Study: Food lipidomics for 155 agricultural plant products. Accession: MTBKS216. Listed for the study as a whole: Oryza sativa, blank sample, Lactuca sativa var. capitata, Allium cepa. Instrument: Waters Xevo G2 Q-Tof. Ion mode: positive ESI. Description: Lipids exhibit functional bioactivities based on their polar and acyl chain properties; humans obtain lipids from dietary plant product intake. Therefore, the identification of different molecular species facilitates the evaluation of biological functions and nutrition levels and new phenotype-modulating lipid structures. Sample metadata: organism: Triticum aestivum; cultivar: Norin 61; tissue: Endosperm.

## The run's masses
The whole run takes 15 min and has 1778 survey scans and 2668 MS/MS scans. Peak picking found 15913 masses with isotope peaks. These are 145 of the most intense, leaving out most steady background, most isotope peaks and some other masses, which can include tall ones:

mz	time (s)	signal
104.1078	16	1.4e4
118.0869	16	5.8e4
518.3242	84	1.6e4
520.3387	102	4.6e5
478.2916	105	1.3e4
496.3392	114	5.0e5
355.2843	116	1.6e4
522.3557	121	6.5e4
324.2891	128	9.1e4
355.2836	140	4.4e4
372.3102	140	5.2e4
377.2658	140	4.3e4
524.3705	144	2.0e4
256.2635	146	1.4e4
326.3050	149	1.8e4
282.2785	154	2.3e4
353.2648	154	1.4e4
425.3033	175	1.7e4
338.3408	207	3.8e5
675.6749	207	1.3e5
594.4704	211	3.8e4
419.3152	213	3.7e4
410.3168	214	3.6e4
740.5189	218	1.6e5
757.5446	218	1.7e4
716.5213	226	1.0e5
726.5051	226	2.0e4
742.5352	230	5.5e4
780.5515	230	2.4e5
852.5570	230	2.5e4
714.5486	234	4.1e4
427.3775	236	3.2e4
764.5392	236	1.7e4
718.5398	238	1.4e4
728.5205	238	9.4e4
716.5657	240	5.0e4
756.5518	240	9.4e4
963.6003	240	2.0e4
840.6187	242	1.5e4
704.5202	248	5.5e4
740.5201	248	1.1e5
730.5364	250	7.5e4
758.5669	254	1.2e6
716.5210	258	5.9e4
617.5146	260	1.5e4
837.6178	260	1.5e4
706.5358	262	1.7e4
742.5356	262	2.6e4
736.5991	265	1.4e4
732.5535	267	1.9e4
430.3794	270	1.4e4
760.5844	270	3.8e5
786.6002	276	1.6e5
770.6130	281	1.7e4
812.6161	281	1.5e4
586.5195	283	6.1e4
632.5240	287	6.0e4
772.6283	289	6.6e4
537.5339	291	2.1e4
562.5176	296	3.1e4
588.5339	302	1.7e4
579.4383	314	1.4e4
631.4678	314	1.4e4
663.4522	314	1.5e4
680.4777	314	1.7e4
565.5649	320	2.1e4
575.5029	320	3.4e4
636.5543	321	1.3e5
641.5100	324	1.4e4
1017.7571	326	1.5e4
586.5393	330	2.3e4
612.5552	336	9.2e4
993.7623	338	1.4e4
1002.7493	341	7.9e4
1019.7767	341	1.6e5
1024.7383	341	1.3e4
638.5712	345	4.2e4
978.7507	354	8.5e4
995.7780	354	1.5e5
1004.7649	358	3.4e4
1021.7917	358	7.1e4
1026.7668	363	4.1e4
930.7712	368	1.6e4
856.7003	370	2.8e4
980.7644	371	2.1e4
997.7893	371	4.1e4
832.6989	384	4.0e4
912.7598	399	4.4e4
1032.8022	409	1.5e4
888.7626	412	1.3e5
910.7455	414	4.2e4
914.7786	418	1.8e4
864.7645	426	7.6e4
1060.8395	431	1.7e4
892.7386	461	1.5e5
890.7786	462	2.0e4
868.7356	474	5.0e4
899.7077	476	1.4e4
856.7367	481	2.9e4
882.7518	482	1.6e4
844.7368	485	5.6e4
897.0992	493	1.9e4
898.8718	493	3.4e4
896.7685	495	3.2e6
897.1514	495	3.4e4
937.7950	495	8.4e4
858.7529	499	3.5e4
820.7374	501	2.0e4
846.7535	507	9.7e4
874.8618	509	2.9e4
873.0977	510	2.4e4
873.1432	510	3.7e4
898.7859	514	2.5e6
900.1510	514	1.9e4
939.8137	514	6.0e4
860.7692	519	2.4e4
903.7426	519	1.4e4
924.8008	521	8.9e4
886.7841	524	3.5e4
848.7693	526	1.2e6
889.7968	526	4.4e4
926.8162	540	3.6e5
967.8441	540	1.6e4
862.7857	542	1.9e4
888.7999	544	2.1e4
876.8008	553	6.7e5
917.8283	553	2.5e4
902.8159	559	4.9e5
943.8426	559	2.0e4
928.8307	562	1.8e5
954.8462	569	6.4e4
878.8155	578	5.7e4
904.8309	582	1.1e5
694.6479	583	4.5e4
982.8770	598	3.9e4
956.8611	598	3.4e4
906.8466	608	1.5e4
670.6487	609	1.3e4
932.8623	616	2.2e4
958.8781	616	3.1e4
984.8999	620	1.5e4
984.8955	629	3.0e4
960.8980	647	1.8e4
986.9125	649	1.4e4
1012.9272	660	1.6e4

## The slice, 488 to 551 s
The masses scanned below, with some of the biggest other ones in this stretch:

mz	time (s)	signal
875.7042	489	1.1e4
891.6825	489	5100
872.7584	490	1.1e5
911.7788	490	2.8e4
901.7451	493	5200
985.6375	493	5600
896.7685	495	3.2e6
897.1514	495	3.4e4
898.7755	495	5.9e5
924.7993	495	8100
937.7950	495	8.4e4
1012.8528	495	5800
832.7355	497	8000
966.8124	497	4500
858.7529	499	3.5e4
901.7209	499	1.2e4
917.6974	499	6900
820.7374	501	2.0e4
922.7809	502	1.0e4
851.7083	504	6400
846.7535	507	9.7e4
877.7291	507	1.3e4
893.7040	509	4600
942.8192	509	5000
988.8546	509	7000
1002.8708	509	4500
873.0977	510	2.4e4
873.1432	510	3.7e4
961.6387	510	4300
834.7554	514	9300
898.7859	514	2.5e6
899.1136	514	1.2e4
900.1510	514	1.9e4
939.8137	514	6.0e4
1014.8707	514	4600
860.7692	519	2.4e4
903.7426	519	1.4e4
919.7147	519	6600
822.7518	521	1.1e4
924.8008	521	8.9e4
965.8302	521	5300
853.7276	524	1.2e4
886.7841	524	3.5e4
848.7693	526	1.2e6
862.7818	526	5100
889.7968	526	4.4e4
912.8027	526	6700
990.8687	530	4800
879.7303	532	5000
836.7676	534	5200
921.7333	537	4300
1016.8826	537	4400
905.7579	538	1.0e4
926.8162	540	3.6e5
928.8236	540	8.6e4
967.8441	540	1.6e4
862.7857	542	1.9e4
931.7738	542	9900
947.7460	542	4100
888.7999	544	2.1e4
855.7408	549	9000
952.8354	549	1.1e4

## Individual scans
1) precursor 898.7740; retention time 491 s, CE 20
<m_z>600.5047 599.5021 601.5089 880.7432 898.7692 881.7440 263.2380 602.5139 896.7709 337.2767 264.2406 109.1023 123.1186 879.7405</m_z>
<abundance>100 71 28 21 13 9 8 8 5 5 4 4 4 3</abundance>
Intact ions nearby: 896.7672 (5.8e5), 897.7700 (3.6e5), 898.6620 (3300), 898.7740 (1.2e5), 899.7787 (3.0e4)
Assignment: The ion is C57H102NO6+. The selected precursor is its M+2 isotope peak.

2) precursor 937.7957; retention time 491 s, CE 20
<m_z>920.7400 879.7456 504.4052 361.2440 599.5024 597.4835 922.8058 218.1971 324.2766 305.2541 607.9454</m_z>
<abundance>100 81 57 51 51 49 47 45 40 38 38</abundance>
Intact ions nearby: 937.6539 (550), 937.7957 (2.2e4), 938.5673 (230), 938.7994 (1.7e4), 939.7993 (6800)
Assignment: The ion is C59H105N2O6+. Another ion of the same compound would help confirm this. Confidence 0.94.
Peak formulas, by exact mass: 879.7456 C57H99O6+ | 597.4835 C34H65N2O6+ | 504.4052 C31H54NO4+

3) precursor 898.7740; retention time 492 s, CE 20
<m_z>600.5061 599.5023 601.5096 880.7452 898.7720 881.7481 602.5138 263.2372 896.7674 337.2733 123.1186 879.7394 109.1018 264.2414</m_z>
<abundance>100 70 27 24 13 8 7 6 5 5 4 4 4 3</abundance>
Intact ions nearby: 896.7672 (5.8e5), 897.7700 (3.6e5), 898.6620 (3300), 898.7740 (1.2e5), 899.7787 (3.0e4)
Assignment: The ion is C57H102NO6+. The selected precursor is its M+2 isotope peak.

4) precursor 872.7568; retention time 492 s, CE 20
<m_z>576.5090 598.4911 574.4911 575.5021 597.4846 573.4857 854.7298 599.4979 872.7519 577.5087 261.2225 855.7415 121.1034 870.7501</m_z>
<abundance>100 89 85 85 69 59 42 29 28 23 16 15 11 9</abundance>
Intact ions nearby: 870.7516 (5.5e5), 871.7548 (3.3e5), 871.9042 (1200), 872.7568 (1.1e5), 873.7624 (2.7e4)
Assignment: Tentative composition C55H100NO6+.

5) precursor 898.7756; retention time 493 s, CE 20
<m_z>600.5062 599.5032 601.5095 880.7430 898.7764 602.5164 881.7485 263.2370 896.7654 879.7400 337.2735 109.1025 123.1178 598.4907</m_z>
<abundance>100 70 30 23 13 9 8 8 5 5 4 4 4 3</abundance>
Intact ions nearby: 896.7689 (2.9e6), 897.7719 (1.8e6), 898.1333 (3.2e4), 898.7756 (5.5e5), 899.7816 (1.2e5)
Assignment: The ion is C57H102NO6+. The selected precursor is its M+2 isotope peak.

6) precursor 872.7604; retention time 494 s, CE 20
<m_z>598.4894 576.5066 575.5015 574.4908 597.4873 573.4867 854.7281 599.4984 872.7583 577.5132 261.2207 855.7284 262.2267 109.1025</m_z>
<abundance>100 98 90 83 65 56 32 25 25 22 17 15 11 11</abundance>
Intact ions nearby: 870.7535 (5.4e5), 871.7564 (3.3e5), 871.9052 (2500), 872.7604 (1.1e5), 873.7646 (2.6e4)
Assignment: The ion is C55H100NO6+. The selected precursor is its M+2 isotope peak.

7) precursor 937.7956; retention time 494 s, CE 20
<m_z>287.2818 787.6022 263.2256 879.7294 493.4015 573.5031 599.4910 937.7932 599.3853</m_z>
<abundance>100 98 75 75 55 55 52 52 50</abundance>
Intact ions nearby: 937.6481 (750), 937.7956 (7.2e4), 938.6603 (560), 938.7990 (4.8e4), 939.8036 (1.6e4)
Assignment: Tentative composition C59H105N2O6+. Another ion of the same compound would help confirm this. Confidence 0.90.
Peak formulas, by exact mass: 937.7932 C59H105N2O6+ precursor | 879.7294 C56H97NO6+• | 599.4910 C38H65NO4+• | 263.2256 C17H29NO+•

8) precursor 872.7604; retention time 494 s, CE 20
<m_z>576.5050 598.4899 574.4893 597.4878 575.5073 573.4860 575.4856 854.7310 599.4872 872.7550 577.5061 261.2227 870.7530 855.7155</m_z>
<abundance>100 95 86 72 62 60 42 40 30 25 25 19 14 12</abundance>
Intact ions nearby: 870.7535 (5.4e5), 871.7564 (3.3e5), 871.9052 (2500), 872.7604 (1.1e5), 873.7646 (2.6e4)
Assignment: The ion is C55H100NO6+. The selected precursor is its M+2 isotope peak.

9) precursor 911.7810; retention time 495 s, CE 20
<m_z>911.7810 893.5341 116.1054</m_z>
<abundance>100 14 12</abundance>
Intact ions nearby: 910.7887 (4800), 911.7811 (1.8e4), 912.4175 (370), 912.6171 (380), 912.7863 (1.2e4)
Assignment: Tentative composition C57H103N2O6+. Another ion of the same compound would help confirm this.

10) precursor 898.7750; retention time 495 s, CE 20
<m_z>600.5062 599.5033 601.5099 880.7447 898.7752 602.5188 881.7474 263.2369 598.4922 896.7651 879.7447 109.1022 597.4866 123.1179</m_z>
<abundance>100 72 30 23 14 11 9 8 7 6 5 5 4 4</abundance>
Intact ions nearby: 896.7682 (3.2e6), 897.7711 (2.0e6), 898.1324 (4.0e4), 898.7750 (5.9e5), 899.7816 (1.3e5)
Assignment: The ion is C57H102NO6+. The selected precursor is its M+2 isotope peak.

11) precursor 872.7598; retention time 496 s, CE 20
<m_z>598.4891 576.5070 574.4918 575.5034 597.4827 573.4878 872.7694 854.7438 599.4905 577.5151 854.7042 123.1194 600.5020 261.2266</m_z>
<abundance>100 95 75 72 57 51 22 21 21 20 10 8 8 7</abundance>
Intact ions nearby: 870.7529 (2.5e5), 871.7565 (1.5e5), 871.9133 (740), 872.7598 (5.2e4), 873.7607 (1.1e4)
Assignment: The ion is C55H100NO6+. The selected precursor is its M+2 isotope peak.

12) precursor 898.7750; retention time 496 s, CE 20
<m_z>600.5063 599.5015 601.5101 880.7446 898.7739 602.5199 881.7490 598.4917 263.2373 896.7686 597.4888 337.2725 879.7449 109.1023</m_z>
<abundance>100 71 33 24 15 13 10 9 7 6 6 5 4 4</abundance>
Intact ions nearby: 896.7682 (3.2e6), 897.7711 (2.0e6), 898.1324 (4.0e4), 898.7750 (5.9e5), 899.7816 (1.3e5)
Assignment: The ion is C57H102NO6+. The selected precursor is its M+2 isotope peak.

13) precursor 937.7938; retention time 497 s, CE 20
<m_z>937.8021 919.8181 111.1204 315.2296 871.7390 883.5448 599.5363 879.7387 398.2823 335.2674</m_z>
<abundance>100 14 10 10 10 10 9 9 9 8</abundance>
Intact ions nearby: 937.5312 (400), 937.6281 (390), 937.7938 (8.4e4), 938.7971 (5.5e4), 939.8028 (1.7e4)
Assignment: The ion is C59H105N2O6+. Another ion of the same compound would help confirm this. Confidence 0.98.
Peak formulas, by exact mass: 937.8021 C59H105N2O6+ precursor | 879.7387 C57H99O6+ | 871.7390 C58H97NO4+• | 398.2823 C29H36N+ | 335.2674 C20H35N2O2+ | 315.2296 C16H31N2O4+

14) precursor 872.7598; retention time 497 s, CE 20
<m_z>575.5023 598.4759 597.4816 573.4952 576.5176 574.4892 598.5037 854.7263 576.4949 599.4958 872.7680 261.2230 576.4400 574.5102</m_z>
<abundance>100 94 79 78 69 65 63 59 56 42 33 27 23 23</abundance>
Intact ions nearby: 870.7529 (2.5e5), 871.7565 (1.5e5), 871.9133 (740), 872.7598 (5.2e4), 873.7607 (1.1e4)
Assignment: The ion is C55H100NO6+. Confidence 0.94. Class: Glycerolipids. The selected precursor is its M+2 isotope peak.

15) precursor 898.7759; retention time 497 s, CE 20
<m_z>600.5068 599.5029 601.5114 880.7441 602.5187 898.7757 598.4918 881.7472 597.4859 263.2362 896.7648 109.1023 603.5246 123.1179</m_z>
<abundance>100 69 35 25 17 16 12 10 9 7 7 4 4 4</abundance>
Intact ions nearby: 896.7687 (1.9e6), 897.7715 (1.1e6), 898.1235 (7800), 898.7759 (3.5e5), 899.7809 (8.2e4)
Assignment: The ion is C57H102NO6+. The selected precursor is its M+2 isotope peak.

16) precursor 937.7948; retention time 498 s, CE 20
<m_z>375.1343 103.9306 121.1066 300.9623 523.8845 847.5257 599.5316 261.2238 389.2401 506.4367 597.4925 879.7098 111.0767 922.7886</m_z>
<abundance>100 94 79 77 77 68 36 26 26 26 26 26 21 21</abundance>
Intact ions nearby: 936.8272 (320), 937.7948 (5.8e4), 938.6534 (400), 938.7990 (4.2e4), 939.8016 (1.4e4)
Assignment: The ion is C59H105N2O6+. Another ion of the same compound would help confirm this. Much of the strong signal is not assigned to this ion.

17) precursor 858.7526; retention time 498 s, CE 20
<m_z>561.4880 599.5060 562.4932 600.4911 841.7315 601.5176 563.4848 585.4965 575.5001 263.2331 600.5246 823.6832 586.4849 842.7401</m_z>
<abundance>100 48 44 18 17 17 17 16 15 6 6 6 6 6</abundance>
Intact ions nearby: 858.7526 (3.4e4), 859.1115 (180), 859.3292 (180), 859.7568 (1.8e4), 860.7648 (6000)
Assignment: triacylglycerol; TG 51:4; C54H96O6; [M+NH4]+. Sum composition; the individual chains are not resolved.
Peak formulas, by exact mass: 841.7315 C54H97O6+ | 601.5176 C39H69O4+ | 599.5060 C39H67O4+ | 586.4849 C37H64NO4+ | 575.5001 C37H67O4+ | 561.4880 C36H65O4+

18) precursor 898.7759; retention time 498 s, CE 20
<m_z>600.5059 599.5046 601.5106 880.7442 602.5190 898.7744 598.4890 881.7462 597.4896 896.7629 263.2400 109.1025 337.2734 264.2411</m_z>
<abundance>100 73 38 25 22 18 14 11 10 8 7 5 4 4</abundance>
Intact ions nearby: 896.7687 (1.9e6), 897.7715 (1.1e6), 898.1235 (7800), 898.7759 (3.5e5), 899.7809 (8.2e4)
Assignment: The ion is C57H102NO6+. Confidence 0.97. Class: Glycerolipids. The selected precursor is its M+2 isotope peak.

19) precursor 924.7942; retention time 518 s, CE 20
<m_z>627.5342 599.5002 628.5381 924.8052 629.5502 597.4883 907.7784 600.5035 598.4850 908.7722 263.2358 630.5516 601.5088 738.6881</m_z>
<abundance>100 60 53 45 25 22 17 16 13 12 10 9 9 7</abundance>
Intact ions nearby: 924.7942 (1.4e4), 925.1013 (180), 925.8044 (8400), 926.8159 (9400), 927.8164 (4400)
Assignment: Ion C59H106NO6+, likely [M+NH4]+ of C59H102O6; structure open. Confidence 0.97. Class: Glycerolipids.
Peak formulas, by exact mass: 924.8052 C59H106NO6+ precursor | 908.7722 C58H102NO6+ | 907.7784 C59H103O6+ | 629.5502 C41H73O4+ | 628.5381 C41H72O4+• | 627.5342 C41H71O4+ | 599.5002 C39H67O4+ | 598.4850 C38H64NO4+ | 597.4883 C39H65O4+ | 263.2358 C18H31O+

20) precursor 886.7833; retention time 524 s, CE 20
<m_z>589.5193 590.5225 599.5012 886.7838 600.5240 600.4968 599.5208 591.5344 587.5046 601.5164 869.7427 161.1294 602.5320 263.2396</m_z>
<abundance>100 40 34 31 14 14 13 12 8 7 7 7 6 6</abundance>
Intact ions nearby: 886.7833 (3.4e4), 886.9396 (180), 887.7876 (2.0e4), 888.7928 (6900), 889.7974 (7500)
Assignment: [M+NH4]+ of TG 53:4, C56H100O6 (rule-based lipid annotation). Only the total of carbons and double bonds is known.
Peak formulas, by exact mass: 886.7838 C56H104NO6+ precursor | 602.5320 C35H72NO6+ | 601.5164 C39H69O4+ | 600.5240 C35H70NO6+ | 600.4968 C38H66NO4+ | 599.5208 C36H71O6+ | 599.5012 C39H67O4+ | 591.5344 C38H71O4+ | 589.5193 C38H69O4+ | 587.5046 C38H67O4+

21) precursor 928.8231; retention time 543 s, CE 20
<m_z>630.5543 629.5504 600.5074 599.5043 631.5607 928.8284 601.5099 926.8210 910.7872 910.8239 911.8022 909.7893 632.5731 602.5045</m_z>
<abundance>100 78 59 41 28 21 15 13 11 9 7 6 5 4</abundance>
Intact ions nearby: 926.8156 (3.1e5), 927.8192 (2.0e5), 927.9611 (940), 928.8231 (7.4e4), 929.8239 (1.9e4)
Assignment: Tentative composition C59H108NO6+.

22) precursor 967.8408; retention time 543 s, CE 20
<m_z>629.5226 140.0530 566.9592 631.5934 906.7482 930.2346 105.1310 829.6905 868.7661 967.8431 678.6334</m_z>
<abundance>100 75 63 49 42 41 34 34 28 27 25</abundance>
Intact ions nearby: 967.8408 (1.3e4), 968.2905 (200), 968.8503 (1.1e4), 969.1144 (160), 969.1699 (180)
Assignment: The ion is C61H111N2O6+. Another ion of the same compound would help confirm this. Much of the strong signal is not assigned to this ion.

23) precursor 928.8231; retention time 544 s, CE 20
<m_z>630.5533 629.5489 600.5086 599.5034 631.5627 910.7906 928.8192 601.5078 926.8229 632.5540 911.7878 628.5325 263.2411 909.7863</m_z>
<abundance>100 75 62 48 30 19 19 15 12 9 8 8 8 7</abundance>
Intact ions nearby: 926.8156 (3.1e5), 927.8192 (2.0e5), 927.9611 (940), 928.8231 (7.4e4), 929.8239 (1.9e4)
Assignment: The ion is C59H108NO6+. Confidence 0.91. Class: Glycerolipids. The selected precursor is its M+2 isotope peak.

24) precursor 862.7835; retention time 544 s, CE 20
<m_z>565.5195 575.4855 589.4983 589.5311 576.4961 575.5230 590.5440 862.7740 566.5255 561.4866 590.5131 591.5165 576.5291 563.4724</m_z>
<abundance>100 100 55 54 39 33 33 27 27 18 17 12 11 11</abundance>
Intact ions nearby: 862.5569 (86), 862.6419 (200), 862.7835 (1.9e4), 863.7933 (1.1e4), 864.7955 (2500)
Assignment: Tentative composition C54H104NO6+. Confidence 0.80. Class: Glycerolipids.
Peak formulas, by exact mass: 590.5131 C37H68NO4+ | 576.4961 C36H66NO4+ | 575.5230 C34H71O6+ | 565.5195 C36H69O4+ | 561.4866 C36H65O4+

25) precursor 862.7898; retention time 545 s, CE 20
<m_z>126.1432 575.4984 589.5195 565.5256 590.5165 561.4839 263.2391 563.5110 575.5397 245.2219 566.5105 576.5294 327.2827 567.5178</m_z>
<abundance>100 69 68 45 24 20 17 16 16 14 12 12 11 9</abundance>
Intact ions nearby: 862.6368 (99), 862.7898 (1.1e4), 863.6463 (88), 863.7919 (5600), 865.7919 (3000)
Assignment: Tentative composition C54H104NO6+.

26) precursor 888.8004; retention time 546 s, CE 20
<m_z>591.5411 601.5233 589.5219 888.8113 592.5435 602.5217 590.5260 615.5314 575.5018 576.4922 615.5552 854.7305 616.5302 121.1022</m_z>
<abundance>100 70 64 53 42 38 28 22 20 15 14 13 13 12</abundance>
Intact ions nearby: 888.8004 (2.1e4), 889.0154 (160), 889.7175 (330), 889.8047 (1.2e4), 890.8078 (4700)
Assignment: The ion is C56H106NO6+. Confidence 1.00. Class: Glycerolipids.
Peak formulas, by exact mass: 888.8113 C56H106NO6+ precursor | 616.5302 C39H70NO4+ | 615.5552 C37H75O6+ | 615.5314 C40H71O4+ | 601.5233 C39H69O4+ | 589.5219 C38H69O4+ | 575.5018 C37H67O4+ | 121.1022 C9H13+

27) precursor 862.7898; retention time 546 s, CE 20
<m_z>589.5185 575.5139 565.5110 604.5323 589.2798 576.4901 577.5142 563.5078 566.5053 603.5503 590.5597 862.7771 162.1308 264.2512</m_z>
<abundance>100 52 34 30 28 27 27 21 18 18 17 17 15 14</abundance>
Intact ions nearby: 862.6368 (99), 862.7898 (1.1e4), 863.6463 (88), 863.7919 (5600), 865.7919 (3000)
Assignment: The ion is C54H104NO6+. This scan alone may not settle the call.

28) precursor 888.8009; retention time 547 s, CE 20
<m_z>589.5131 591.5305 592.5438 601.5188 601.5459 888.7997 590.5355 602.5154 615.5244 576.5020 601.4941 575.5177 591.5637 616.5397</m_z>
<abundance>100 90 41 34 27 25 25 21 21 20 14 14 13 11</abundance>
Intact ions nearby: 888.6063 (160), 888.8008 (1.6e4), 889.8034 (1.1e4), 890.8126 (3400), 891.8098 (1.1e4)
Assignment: The ion is C56H106NO6+.

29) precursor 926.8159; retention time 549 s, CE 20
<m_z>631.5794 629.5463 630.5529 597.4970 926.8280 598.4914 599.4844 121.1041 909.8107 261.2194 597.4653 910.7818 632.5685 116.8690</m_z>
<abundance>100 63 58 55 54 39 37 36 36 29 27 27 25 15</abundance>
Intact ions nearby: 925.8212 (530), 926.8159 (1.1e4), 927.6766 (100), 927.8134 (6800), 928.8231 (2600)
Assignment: The ion is C59H108NO6+. This scan alone may not settle the call.

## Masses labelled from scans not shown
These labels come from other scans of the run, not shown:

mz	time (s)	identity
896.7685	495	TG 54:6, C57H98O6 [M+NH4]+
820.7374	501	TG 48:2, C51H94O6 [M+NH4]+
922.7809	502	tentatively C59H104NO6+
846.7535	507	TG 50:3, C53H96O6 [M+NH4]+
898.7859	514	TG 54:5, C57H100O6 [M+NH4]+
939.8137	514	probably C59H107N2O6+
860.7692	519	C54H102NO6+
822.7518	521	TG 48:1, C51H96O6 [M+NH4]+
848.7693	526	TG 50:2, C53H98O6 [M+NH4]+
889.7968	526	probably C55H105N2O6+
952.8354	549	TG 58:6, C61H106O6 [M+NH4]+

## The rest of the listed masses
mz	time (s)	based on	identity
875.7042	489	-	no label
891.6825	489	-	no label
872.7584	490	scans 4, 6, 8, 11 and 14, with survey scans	probably an isotope peak of 870.7521
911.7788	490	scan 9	tentatively C57H103N2O6+
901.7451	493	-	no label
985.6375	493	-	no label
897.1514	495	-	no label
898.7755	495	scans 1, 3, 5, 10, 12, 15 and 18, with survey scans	probably an isotope peak of 896.7685
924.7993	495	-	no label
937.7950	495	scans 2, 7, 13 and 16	probably C59H105N2O6+
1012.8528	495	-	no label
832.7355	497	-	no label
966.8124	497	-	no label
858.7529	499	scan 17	TG 51:4, C54H96O6 [M+NH4]+
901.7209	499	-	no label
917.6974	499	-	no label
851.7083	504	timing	probably [M+Na]+ of the molecule that gives 846.7535 (TG 50:3)
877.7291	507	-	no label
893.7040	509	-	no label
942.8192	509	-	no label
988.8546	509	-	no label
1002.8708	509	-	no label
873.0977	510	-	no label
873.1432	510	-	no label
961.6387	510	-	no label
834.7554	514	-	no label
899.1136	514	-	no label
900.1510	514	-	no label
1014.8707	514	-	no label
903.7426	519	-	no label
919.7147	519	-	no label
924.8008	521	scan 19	probably C59H102O6 [M+NH4]+
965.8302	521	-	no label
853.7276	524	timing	probably [M+Na]+ of the molecule that gives 848.7693 (TG 50:2)
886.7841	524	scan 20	TG 53:4, C56H100O6 [M+NH4]+
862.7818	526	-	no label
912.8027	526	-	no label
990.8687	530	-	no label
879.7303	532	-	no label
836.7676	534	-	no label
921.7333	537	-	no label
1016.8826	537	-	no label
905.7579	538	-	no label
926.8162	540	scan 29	probably C59H108NO6+, which with 931.7738 and 947.7460 fits [M+NH4]+ of C59H104O6
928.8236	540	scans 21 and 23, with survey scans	probably an isotope peak of 926.8162
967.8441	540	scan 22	probably C61H111N2O6+ (the spectrum may be mixed)
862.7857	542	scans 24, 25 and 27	tentatively C54H104NO6+
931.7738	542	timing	probably [M+Na]+ of the molecule that gives 926.8162 (C59H104O6)
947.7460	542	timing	probably [M+K]+ of the molecule that gives 926.8162 (C59H104O6)
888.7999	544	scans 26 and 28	C56H106NO6+
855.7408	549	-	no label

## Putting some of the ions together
- At 507 s, 2 masses probably come from one molecule, TG 50:3 (C53H96O6): 846.7535 [M+NH4]+ and 851.7083 [M+Na]+.
- At 526 s, 2 masses probably come from one molecule, TG 50:2 (C53H98O6): 848.7693 [M+NH4]+ and 853.7276 [M+Na]+.
- At 540 s, 3 masses probably come from one molecule, C59H104O6: 926.8162 [M+NH4]+, 931.7738 [M+Na]+ and 947.7460 [M+K]+.